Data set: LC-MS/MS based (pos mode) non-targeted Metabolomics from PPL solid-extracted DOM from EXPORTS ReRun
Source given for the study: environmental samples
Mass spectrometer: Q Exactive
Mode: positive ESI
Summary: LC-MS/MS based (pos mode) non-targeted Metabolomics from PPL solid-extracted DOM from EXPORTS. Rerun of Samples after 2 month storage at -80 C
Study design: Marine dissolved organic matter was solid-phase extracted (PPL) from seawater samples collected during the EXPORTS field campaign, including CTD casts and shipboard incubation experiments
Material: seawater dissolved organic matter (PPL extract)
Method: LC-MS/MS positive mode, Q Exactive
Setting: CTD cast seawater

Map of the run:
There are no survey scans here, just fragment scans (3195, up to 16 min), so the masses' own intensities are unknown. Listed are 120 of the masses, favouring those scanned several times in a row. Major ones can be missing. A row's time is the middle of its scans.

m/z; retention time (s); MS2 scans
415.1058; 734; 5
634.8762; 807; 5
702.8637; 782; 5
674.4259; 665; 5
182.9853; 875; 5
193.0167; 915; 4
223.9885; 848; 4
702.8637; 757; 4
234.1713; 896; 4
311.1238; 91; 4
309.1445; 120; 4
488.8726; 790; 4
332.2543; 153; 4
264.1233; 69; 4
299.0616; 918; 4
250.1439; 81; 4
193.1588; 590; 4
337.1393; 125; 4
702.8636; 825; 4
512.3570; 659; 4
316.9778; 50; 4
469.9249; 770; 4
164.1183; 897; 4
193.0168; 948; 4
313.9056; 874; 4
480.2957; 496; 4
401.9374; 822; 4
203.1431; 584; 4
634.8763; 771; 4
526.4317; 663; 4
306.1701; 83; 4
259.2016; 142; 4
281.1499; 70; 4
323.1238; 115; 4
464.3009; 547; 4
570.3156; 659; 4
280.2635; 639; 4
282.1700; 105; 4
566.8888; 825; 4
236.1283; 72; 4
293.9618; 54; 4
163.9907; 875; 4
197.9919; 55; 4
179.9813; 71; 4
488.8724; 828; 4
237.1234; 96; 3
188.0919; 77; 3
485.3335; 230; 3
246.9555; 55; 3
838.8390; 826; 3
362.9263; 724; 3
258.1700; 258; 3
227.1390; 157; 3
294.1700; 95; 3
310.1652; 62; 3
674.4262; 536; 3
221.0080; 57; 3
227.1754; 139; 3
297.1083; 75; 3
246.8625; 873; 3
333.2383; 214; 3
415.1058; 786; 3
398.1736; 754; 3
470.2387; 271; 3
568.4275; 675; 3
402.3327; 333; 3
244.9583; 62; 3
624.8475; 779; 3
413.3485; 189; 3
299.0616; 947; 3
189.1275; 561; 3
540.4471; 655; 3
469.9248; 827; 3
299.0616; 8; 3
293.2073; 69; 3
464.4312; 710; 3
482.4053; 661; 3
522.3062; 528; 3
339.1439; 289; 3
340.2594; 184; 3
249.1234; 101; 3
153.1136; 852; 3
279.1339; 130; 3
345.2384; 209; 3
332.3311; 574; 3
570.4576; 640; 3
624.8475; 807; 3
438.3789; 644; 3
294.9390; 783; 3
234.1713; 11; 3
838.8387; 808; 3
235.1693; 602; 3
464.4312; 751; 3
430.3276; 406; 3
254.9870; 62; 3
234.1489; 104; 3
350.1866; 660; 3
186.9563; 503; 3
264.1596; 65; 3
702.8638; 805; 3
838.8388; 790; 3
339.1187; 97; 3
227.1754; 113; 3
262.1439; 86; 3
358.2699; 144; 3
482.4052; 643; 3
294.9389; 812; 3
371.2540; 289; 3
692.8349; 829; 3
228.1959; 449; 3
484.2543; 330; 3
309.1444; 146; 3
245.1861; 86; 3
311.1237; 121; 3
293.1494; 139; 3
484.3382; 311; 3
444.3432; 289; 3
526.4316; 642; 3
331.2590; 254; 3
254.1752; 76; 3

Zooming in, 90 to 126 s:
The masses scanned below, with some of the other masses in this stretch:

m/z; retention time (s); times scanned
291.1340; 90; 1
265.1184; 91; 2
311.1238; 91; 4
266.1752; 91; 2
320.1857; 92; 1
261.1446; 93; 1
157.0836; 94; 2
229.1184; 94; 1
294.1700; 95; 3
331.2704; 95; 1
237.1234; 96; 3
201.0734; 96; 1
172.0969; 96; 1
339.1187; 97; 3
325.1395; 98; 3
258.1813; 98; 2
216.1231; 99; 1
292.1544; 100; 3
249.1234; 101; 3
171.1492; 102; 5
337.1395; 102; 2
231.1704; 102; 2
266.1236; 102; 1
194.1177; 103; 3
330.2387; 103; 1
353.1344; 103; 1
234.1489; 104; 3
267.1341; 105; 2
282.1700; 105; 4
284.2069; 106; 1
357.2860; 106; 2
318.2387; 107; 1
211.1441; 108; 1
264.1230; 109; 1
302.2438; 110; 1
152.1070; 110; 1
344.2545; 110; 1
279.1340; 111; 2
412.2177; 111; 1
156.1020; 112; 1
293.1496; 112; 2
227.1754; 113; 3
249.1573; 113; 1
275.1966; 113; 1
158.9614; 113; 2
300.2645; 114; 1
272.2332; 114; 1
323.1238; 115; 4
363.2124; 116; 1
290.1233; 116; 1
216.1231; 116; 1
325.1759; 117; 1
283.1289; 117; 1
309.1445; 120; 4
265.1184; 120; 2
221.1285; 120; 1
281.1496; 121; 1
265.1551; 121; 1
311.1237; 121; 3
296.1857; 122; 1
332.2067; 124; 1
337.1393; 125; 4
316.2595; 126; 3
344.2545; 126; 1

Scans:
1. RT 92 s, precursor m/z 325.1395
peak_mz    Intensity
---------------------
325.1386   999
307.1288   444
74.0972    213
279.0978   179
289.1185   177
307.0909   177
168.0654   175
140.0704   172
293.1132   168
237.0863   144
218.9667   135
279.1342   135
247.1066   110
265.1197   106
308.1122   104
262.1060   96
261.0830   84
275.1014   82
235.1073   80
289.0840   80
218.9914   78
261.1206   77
The ion is C15H21N2O6+.
Annotated peaks: 74.0972: C4H12N+; 140.0704: C7H10NO2+; 168.0654: C8H10NO3+; 265.1197: C13H17N2O4+ (C2H4O2 lost); 279.0978: C13H15N2O5+ (C2H6O lost); 279.1342: C14H19N2O4+ (CH2O2 lost); 289.1185: C15H17N2O4+ (2 H2O lost); 293.1132: C14H17N2O5+ (CH4O lost); 307.1288: C15H19N2O5+ (H2O lost); 325.1386: C15H21N2O6+ (precursor)

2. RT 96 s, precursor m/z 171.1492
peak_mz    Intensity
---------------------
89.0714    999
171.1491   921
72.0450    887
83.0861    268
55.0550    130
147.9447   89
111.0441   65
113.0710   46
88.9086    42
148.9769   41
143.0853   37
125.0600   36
Ion C9H19N2O+, likely [M+H]+ of C9H18N2O; structure open.
Possible structures for C9H18N2O [M+H]+ (probability): 3-Cyclohexyl-1,1-dimethylurea, CN(C)C(=O)NC1CCCCC1 (0.44); something else (0.56)
Annotated peaks: 55.0550: C4H7+; 72.0450: C3H6NO+ (C6H13N lost); 83.0861: C6H11+ (C3H8N2O lost); 89.0714: C3H9N2O+ (C6H10 lost); 113.0710: C5H9N2O+ (C4H10 lost); 171.1491: C9H19N2O+ (precursor)

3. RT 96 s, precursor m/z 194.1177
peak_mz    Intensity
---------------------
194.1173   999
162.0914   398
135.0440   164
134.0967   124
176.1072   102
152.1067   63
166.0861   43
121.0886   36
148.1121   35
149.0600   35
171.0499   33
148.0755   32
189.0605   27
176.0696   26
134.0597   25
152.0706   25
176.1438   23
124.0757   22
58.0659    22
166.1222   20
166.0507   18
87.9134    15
The ion is C11H16NO2+.
Annotated peaks: 58.0659: C3H8N+; 124.0757: C7H10NO+ (C4H6O lost); 134.0597: C8H8NO+ (C3H8O lost); 134.0967: C9H12N+ (C2H4O2 lost); 135.0440: C8H7O2+ (C3H9N lost); 148.0755: C9H10NO+ (C2H6O lost); 148.1121: C10H14N+ (CH2O2 lost); 149.0600: C9H9O2+ (C2H7N lost); 152.0706: C8H10NO2+ (C3H6 lost); 152.1067: C9H14NO+ (C2H2O lost); 162.0914: C10H12NO+ (CH4O lost); 166.0861: C9H12NO2+ (C2H4 lost); 166.1222: C10H16NO+ (CO lost); 176.1072: C11H14NO+ (H2O lost); 194.1173: C11H16NO2+ (precursor)

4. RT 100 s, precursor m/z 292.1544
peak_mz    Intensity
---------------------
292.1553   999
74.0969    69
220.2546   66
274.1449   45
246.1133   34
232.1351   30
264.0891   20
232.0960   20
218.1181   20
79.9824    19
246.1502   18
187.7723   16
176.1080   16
The ion is C16H22NO4+.
Possible structures for C16H21NO4 [M+H]+ (probability): 4-cyano-4-(3,4-dimethoxyphenyl)-5-methylhexanoic acid, COc1ccc(C(C#N)(CCC(=O)O)C(C)C)cc1OC (0.16); CCC(=O)C1(O)C(=O)C(C)=C2CCCC(=O)N3CCCC231 (0.03); something else (0.81)
Annotated peaks: 74.0969: C4H12N+; 176.1080: C11H14NO+; 218.1181: C13H16NO2+ (C3H6O2 lost); 246.1133: C14H16NO3+ (C2H6O lost); 246.1502: C15H20NO2+ (CH2O2 lost); 274.1449: C16H20NO3+ (H2O lost); 292.1553: C16H22NO4+ (precursor)

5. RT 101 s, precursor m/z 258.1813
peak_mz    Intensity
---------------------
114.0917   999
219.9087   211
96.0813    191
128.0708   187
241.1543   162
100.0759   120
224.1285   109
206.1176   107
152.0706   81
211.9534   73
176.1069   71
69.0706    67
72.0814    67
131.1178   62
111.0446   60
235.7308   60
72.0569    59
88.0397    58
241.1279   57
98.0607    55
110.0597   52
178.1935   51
Ion C12H24N3O3+, likely [M+H]+ of C12H23N3O3; structure open.
Possible structures for C12H23N3O3 [M+H]+ (probability): NC(=O)CCCCCNC(=O)CCCCC(N)=O (in silico) (0.18); something else (0.82)
Annotated peaks: 69.0706: C5H9+; 72.0814: C4H10N+; 88.0397: C3H6NO2+; 96.0813: C6H10N+; 98.0607: C5H8NO+; 100.0759: C5H10NO+; 110.0597: C6H8NO+; 111.0446: C6H7O2+; 114.0917: C6H12NO+; 128.0708: C6H10NO2+; 131.1178: C6H15N2O+; 176.1069: C11H14NO+

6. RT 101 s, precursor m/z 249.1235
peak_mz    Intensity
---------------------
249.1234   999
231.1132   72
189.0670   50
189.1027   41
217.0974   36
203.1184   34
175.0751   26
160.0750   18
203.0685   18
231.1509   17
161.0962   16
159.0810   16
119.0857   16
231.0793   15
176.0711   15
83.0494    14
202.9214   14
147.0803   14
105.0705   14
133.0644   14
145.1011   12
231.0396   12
The ion is C13H17N2O3+.
Annotated peaks: 83.0494: C5H7O+; 105.0705: C8H9+; 119.0857: C9H11+; 133.0644: C9H9O+; 145.1011: C11H13+; 147.0803: C10H11O+; 159.0810: C11H11O+ (C2H6N2O2 lost); 161.0962: C11H13O+ (C2H4N2O2 lost); 175.0751: C11H11O2+ (C2H6N2O lost); 176.0711: C10H10NO2+ (C3H7NO lost); 189.0670: C10H9N2O2+ (C3H8O lost); 189.1027: C11H13N2O+ (C2H4O2 lost); 203.1184: C12H15N2O+ (CH2O2 lost); 217.0974: C12H13N2O2+ (CH4O lost); 231.1132: C13H15N2O2+ (H2O lost); 249.1234: C13H17N2O3+ (precursor)

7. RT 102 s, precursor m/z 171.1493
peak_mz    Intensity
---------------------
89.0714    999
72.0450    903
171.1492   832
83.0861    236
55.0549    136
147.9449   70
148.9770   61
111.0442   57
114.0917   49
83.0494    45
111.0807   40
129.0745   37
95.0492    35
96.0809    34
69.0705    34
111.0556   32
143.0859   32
Ion C9H19N2O+, likely [M+H]+ of C9H18N2O; structure open.
Possible structures for C9H18N2O [M+H]+ (probability): 3-Cyclohexyl-1,1-dimethylurea, CN(C)C(=O)NC1CCCCC1 (0.43); something else (0.57)
Annotated peaks: 55.0549: C4H7+; 72.0450: C3H6NO+ (C6H13N lost); 83.0494: C5H7O+ (C4H12N2 lost); 83.0861: C6H11+ (C3H8N2O lost); 89.0714: C3H9N2O+ (C6H10 lost); 114.0917: C6H12NO+ (C3H7N lost); 171.1492: C9H19N2O+ (precursor)

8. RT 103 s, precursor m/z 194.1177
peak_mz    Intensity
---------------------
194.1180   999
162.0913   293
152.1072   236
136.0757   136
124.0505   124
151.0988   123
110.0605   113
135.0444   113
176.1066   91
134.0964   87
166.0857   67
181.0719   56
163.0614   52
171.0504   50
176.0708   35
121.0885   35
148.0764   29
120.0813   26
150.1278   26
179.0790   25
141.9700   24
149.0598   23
The ion is C11H16NO2+.
Annotated peaks: 110.0605: C6H8NO+ (C5H8O lost); 120.0813: C8H10N+ (C3H6O2 lost); 121.0885: C8H11N+•; 134.0964: C9H12N+ (C2H4O2 lost); 135.0444: C8H7O2+ (C3H9N lost); 136.0757: C8H10NO+ (C3H6O lost); 148.0764: C9H10NO+ (C2H6O lost); 149.0598: C9H9O2+ (C2H7N lost); 150.1278: C10H16N+ (CO2 lost); 151.0988: C9H13NO+•; 152.1072: C9H14NO+ (C2H2O lost); 162.0913: C10H12NO+ (CH4O lost); 176.1066: C11H14NO+ (H2O lost); 194.1180: C11H16NO2+ (precursor)

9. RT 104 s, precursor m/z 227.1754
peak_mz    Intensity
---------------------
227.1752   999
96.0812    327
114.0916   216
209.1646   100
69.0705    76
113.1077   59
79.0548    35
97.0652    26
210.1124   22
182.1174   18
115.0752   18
The ion is C12H23N2O2+.
Annotated peaks: 69.0705: C5H9+; 79.0548: C6H7+; 96.0812: C6H10N+; 97.0652: C6H9O+; 113.1077: C6H13N2+; 114.0916: C6H12NO+; 115.0752: C6H11O2+; 182.1174: C10H16NO2+ (C2H7N lost); 209.1646: C12H21N2O+ (H2O lost); 227.1752: C12H23N2O2+ (precursor)

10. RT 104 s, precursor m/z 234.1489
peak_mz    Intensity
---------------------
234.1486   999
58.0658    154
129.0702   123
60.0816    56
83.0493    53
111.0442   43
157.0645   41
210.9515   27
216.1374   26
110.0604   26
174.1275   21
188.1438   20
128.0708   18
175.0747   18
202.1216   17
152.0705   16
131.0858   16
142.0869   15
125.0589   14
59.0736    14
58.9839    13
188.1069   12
The ion is C14H20NO2+.
Annotated peaks: 58.0658: C3H8N+; 60.0816: C3H10N+; 83.0493: C5H7O+; 110.0604: C6H8NO+; 111.0442: C6H7O2+; 128.0708: C6H10NO2+; 129.0702: C10H9+; 131.0858: C10H11+; 142.0869: C7H12NO2+ (C7H8 lost); 152.0705: C8H10NO2+ (C6H10 lost); 157.0645: C11H9O+; 174.1275: C12H16N+ (C2H4O2 lost); 188.1069: C12H14NO+ (C2H6O lost); 188.1438: C13H18N+ (CH2O2 lost); 234.1486: C14H20NO2+ (precursor)

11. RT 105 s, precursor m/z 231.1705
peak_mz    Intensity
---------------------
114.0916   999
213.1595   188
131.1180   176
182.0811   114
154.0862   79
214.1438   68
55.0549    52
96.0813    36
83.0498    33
The ion is C11H23N2O3+.
Possible structures for C11H22N2O3 [M+H]+ (probability): 6-(5-hydroxypentanoylamino)hexanamide, NC(=O)CCCCCNC(=O)CCCCO (0.25); something else (0.75)
Annotated peaks: 55.0549: C4H7+; 114.0916: C6H12NO+; 131.1180: C6H15N2O+; 154.0862: C8H12NO2+; 213.1595: C11H21N2O2+ (H2O lost); 214.1438: C11H20NO3+ (NH3 lost)

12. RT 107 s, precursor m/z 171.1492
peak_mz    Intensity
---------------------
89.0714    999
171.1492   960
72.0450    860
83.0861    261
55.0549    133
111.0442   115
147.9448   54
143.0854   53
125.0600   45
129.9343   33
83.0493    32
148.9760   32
Ion C9H19N2O+, likely [M+H]+ of C9H18N2O; structure open.
Possible structures for C9H18N2O [M+H]+ (probability): 3-Cyclohexyl-1,1-dimethylurea, CN(C)C(=O)NC1CCCCC1 (0.44); something else (0.56)
Annotated peaks: 55.0549: C4H7+; 72.0450: C3H6NO+ (C6H13N lost); 83.0861: C6H11+ (C3H8N2O lost); 89.0714: C3H9N2O+ (C6H10 lost); 171.1492: C9H19N2O+ (precursor)

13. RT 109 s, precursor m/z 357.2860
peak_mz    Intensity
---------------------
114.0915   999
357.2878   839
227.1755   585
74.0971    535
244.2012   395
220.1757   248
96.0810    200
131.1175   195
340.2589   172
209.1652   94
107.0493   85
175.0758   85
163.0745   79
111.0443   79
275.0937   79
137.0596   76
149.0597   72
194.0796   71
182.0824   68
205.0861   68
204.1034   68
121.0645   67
Ion C18H37N4O3+, likely [M+H]+ of C18H36N4O3; structure open.
Possible structures for C18H36N4O3 [M+H]+ (probability): NCCCCCC(=O)NCCCCCC(=O)NCCCCCC(N)=O (in silico) (0.16); something else (0.84)
Annotated peaks: 74.0971: C4H12N+; 96.0810: C6H10N+; 107.0493: C7H7O+; 111.0443: C6H7O2+; 114.0915: C6H12NO+; 121.0645: C8H9O+; 131.1175: C6H15N2O+; 137.0596: C8H9O2+; 149.0597: C9H9O2+; 175.0758: C11H11O2+; 182.0824: C9H12NO3+; 209.1652: C12H21N2O+; 227.1755: C12H23N2O2+; 357.2878: C18H37N4O3+ (precursor)

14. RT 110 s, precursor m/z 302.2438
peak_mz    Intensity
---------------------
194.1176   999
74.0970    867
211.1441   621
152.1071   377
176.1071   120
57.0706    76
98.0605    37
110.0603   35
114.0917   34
Tentative composition C15H32N3O3+. Another ion of the same compound would help confirm this. Much of the strong signal is not assigned to this ion.

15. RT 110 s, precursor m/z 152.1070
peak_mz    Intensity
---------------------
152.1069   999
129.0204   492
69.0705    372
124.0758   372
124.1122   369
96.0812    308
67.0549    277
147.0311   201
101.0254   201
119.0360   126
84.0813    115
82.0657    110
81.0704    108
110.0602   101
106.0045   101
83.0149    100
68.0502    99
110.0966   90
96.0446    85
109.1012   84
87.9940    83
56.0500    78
The ion is C9H14NO+.
Annotated peaks: 56.0500: C3H6N+ (C6H8O lost); 67.0549: C5H7+ (C4H7NO lost); 68.0502: C4H6N+ (C5H8O lost); 69.0705: C5H9+ (C4H5NO lost); 81.0704: C6H9+ (C3H5NO lost); 82.0657: C5H8N+ (C4H6O lost); 84.0813: C5H10N+ (C4H4O lost); 96.0446: C5H6NO+ (C4H8 lost); 96.0812: C6H10N+ (C3H4O lost); 109.1012: C8H13+ (HNCO lost); 110.0602: C6H8NO+ (C3H6 lost); 110.0966: C7H12N+ (C2H2O lost); 124.0758: C7H10NO+ (C2H4 lost); 124.1122: C8H14N+ (CO lost); 152.1069: C9H14NO+ (precursor)

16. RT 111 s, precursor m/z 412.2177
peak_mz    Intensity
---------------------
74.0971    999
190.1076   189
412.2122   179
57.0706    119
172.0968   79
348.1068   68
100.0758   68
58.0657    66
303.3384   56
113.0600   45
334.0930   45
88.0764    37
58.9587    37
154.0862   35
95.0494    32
Tentative formulas, best first: C17H34NO10+, score 0.73. If C17H34NO10+: assigned ions: 190.1076 C8H16NO4+, 172.0968 C8H14NO3+, 113.0600 C6H9O2+, 57.0706 C4H9+. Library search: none.

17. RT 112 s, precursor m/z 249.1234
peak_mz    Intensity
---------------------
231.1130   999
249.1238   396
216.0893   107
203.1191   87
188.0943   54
Ion C13H17N2O3+, likely [M+H]+ of C13H16N2O3; structure open.
Annotated peaks: 203.1191: C12H15N2O+ (CH2O2 lost); 216.0893: C12H12N2O2+•; 231.1130: C13H15N2O2+ (H2O lost); 249.1238: C13H17N2O3+ (precursor)

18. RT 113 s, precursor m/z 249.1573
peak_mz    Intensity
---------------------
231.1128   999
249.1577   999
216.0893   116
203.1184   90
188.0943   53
The ion is C12H22N2NaO2+. Another ion of the same compound would help confirm this.

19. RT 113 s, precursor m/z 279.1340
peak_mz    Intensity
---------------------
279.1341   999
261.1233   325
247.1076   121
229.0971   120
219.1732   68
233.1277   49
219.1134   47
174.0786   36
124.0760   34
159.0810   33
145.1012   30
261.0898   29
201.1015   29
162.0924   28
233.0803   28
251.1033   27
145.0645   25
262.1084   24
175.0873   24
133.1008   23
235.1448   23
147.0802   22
The ion is C14H19N2O4+.
Annotated peaks: 124.0760: C7H10NO+; 133.1008: C10H13+; 145.0645: C10H9O+; 145.1012: C11H13+; 147.0802: C10H11O+; 159.0810: C11H11O+; 162.0924: C10H12NO+; 174.0786: C10H10N2O+•; 175.0873: C10H11N2O+; 219.1134: C12H15N2O2+ (C2H4O2 lost); 229.0971: C13H13N2O2+; 235.1448: C13H19N2O2+ (CO2 lost); 247.1076: C13H15N2O3+ (CH4O lost); 251.1033: C12H15N2O4+ (C2H4 lost); 261.1233: C14H17N2O3+ (H2O lost); 262.1084: C14H16NO4+ (NH3 lost); 279.1341: C14H19N2O4+ (precursor)

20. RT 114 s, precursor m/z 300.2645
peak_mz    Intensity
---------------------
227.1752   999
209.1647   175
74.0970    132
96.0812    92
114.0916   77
Tentative composition C16H34N3O2+.
Annotated peaks: 74.0970: C4H12N+; 96.0812: C6H10N+; 114.0916: C6H12NO+; 227.1752: C12H23N2O2+ (C4H11N lost)

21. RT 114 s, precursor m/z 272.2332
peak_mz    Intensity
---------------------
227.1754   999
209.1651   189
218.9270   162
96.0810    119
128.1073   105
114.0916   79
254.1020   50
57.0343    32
Precursor loses C2H7N to 227.1754. Fragments with one fitting formula: 128.1073 C7H14NO+, 114.0916 C6H12NO+, 96.0810 C6H10N+. No formula scored well. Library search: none.

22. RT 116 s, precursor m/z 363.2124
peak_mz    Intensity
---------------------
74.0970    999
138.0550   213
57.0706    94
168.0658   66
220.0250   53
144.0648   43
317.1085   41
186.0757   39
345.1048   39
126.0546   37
Fragments with one fitting formula: 138.0550 C7H8NO2+, 74.0970 C4H12N+. Tentative formulas, best first: C16H31N2O7+, score 0.12. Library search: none.

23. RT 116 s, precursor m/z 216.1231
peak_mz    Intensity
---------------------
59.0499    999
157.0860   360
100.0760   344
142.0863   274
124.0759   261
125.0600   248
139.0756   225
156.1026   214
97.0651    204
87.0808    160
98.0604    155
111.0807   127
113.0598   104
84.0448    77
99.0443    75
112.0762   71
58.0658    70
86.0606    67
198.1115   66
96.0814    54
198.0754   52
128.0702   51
Ion C10H18NO4+, likely [M+H]+ of C10H17NO4; structure open.
Annotated peaks: 58.0658: C3H8N+; 59.0499: C3H7O+; 84.0448: C4H6NO+; 86.0606: C4H8NO+; 87.0808: C5H11O+; 96.0814: C6H10N+; 97.0651: C6H9O+; 98.0604: C5H8NO+; 99.0443: C5H7O2+; 100.0760: C5H10NO+; 111.0807: C7H11O+; 112.0762: C6H10NO+; 113.0598: C6H9O2+; 124.0759: C7H10NO+ (C3H8O3 lost); 125.0600: C7H9O2+ (C3H9NO2 lost); 128.0702: C6H10NO2+ (C4H8O2 lost); 139.0756: C8H11O2+ (C2H7NO2 lost); 142.0863: C7H12NO2+ (C3H6O2 lost); 156.1026: C8H14NO2+ (C2H4O2 lost); 157.0860: C8H13O3+ (C2H5NO lost)

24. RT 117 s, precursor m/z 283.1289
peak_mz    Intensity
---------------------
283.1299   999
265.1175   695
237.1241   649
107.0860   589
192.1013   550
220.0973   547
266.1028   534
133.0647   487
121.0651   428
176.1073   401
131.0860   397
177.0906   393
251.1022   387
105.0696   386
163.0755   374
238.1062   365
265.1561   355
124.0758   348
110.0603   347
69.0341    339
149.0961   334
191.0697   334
Tentative composition C13H19N2O5+.
Annotated peaks: 69.0341: C4H5O+; 105.0696: C8H9+; 107.0860: C8H11+; 110.0603: C6H8NO+; 121.0651: C8H9O+; 124.0758: C7H10NO+; 131.0860: C10H11+; 133.0647: C9H9O+; 149.0961: C10H13O+; 163.0755: C10H11O2+; 176.1073: C11H14NO+; 177.0906: C11H13O2+; 220.0973: C12H14NO3+ (CH5NO2 lost); 237.1241: C12H17N2O3+ (CH2O2 lost); 266.1028: C13H16NO5+ (NH3 lost); 283.1299: C13H19N2O5+ (precursor)

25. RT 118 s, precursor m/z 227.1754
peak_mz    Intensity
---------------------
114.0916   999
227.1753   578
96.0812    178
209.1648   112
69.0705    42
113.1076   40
The ion is C12H23N2O2+.
Annotated peaks: 69.0705: C5H9+; 96.0812: C6H10N+; 114.0916: C6H12NO+; 209.1648: C12H21N2O+ (H2O lost); 227.1753: C12H23N2O2+ (precursor)

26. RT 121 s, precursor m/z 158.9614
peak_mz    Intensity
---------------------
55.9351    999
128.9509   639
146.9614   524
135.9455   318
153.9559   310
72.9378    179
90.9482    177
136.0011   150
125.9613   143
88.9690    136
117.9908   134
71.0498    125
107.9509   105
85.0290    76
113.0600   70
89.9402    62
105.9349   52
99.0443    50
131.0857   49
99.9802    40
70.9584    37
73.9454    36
Likely salt cluster ion.

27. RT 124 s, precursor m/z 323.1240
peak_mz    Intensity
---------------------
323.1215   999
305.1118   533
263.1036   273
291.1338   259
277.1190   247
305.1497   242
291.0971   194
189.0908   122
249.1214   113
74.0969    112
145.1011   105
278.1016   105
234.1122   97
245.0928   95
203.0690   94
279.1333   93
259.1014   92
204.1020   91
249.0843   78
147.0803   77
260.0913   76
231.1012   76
Precursor loses CH2O2 to 277.1190, C2H4O2 to 263.1036. Fragments with one fitting formula: 145.1011 C11H13+, 74.0969 C4H12N+. No formula scored well. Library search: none.

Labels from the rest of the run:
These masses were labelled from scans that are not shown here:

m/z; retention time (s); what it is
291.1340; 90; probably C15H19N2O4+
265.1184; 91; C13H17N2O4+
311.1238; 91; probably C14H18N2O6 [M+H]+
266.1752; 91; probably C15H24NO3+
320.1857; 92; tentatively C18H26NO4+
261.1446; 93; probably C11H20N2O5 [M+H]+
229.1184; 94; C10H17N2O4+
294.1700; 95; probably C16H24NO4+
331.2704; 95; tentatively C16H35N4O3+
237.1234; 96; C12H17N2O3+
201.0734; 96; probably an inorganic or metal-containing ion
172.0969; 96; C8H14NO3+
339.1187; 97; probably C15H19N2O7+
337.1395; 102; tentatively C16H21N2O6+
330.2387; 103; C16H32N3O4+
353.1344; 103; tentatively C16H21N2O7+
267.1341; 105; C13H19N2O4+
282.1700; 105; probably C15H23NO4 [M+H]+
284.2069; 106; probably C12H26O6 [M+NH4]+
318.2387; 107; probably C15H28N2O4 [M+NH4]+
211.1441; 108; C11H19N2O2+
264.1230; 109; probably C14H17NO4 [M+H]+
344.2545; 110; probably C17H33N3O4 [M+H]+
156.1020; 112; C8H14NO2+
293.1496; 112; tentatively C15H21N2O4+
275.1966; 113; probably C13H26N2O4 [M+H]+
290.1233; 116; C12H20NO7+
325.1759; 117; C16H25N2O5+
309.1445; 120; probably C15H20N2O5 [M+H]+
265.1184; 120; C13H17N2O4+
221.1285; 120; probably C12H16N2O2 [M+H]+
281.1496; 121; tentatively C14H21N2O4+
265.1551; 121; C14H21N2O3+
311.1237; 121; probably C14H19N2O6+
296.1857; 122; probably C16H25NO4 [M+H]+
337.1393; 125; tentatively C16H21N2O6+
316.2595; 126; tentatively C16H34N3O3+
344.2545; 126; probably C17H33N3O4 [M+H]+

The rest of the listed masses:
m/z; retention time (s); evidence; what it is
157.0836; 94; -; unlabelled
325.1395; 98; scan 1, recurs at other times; C15H21N2O6+ (perhaps background, or a peak's tail)
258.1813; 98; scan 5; probably C12H23N3O3 [M+H]+
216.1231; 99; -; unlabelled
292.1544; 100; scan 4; C16H22NO4+
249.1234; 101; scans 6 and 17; probably C13H16N2O3 [M+H]+
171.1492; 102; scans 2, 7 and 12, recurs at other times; probably C9H18N2O [M+H]+ (perhaps background, or a peak's tail)
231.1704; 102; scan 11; C11H23N2O3+
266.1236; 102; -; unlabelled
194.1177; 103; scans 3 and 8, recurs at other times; C11H16NO2+ (perhaps background, or a peak's tail)
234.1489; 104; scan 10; C14H20NO2+
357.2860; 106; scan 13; probably C18H36N4O3 [M+H]+
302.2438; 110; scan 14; tentatively C15H32N3O3+ (the spectrum may be mixed)
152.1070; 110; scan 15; C9H14NO+
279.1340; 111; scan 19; C14H19N2O4+
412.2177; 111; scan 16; unlabelled
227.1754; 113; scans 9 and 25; C12H23N2O2+
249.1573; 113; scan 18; probably C12H22N2NaO2+
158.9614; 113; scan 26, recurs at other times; probably a salt cluster ion (perhaps background, or a peak's tail)
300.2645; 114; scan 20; tentatively C16H34N3O2+
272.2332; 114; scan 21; unlabelled
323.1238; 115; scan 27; unlabelled
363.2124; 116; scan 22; unlabelled
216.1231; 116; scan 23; probably C10H17NO4 [M+H]+
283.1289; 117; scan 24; tentatively C13H19N2O5+
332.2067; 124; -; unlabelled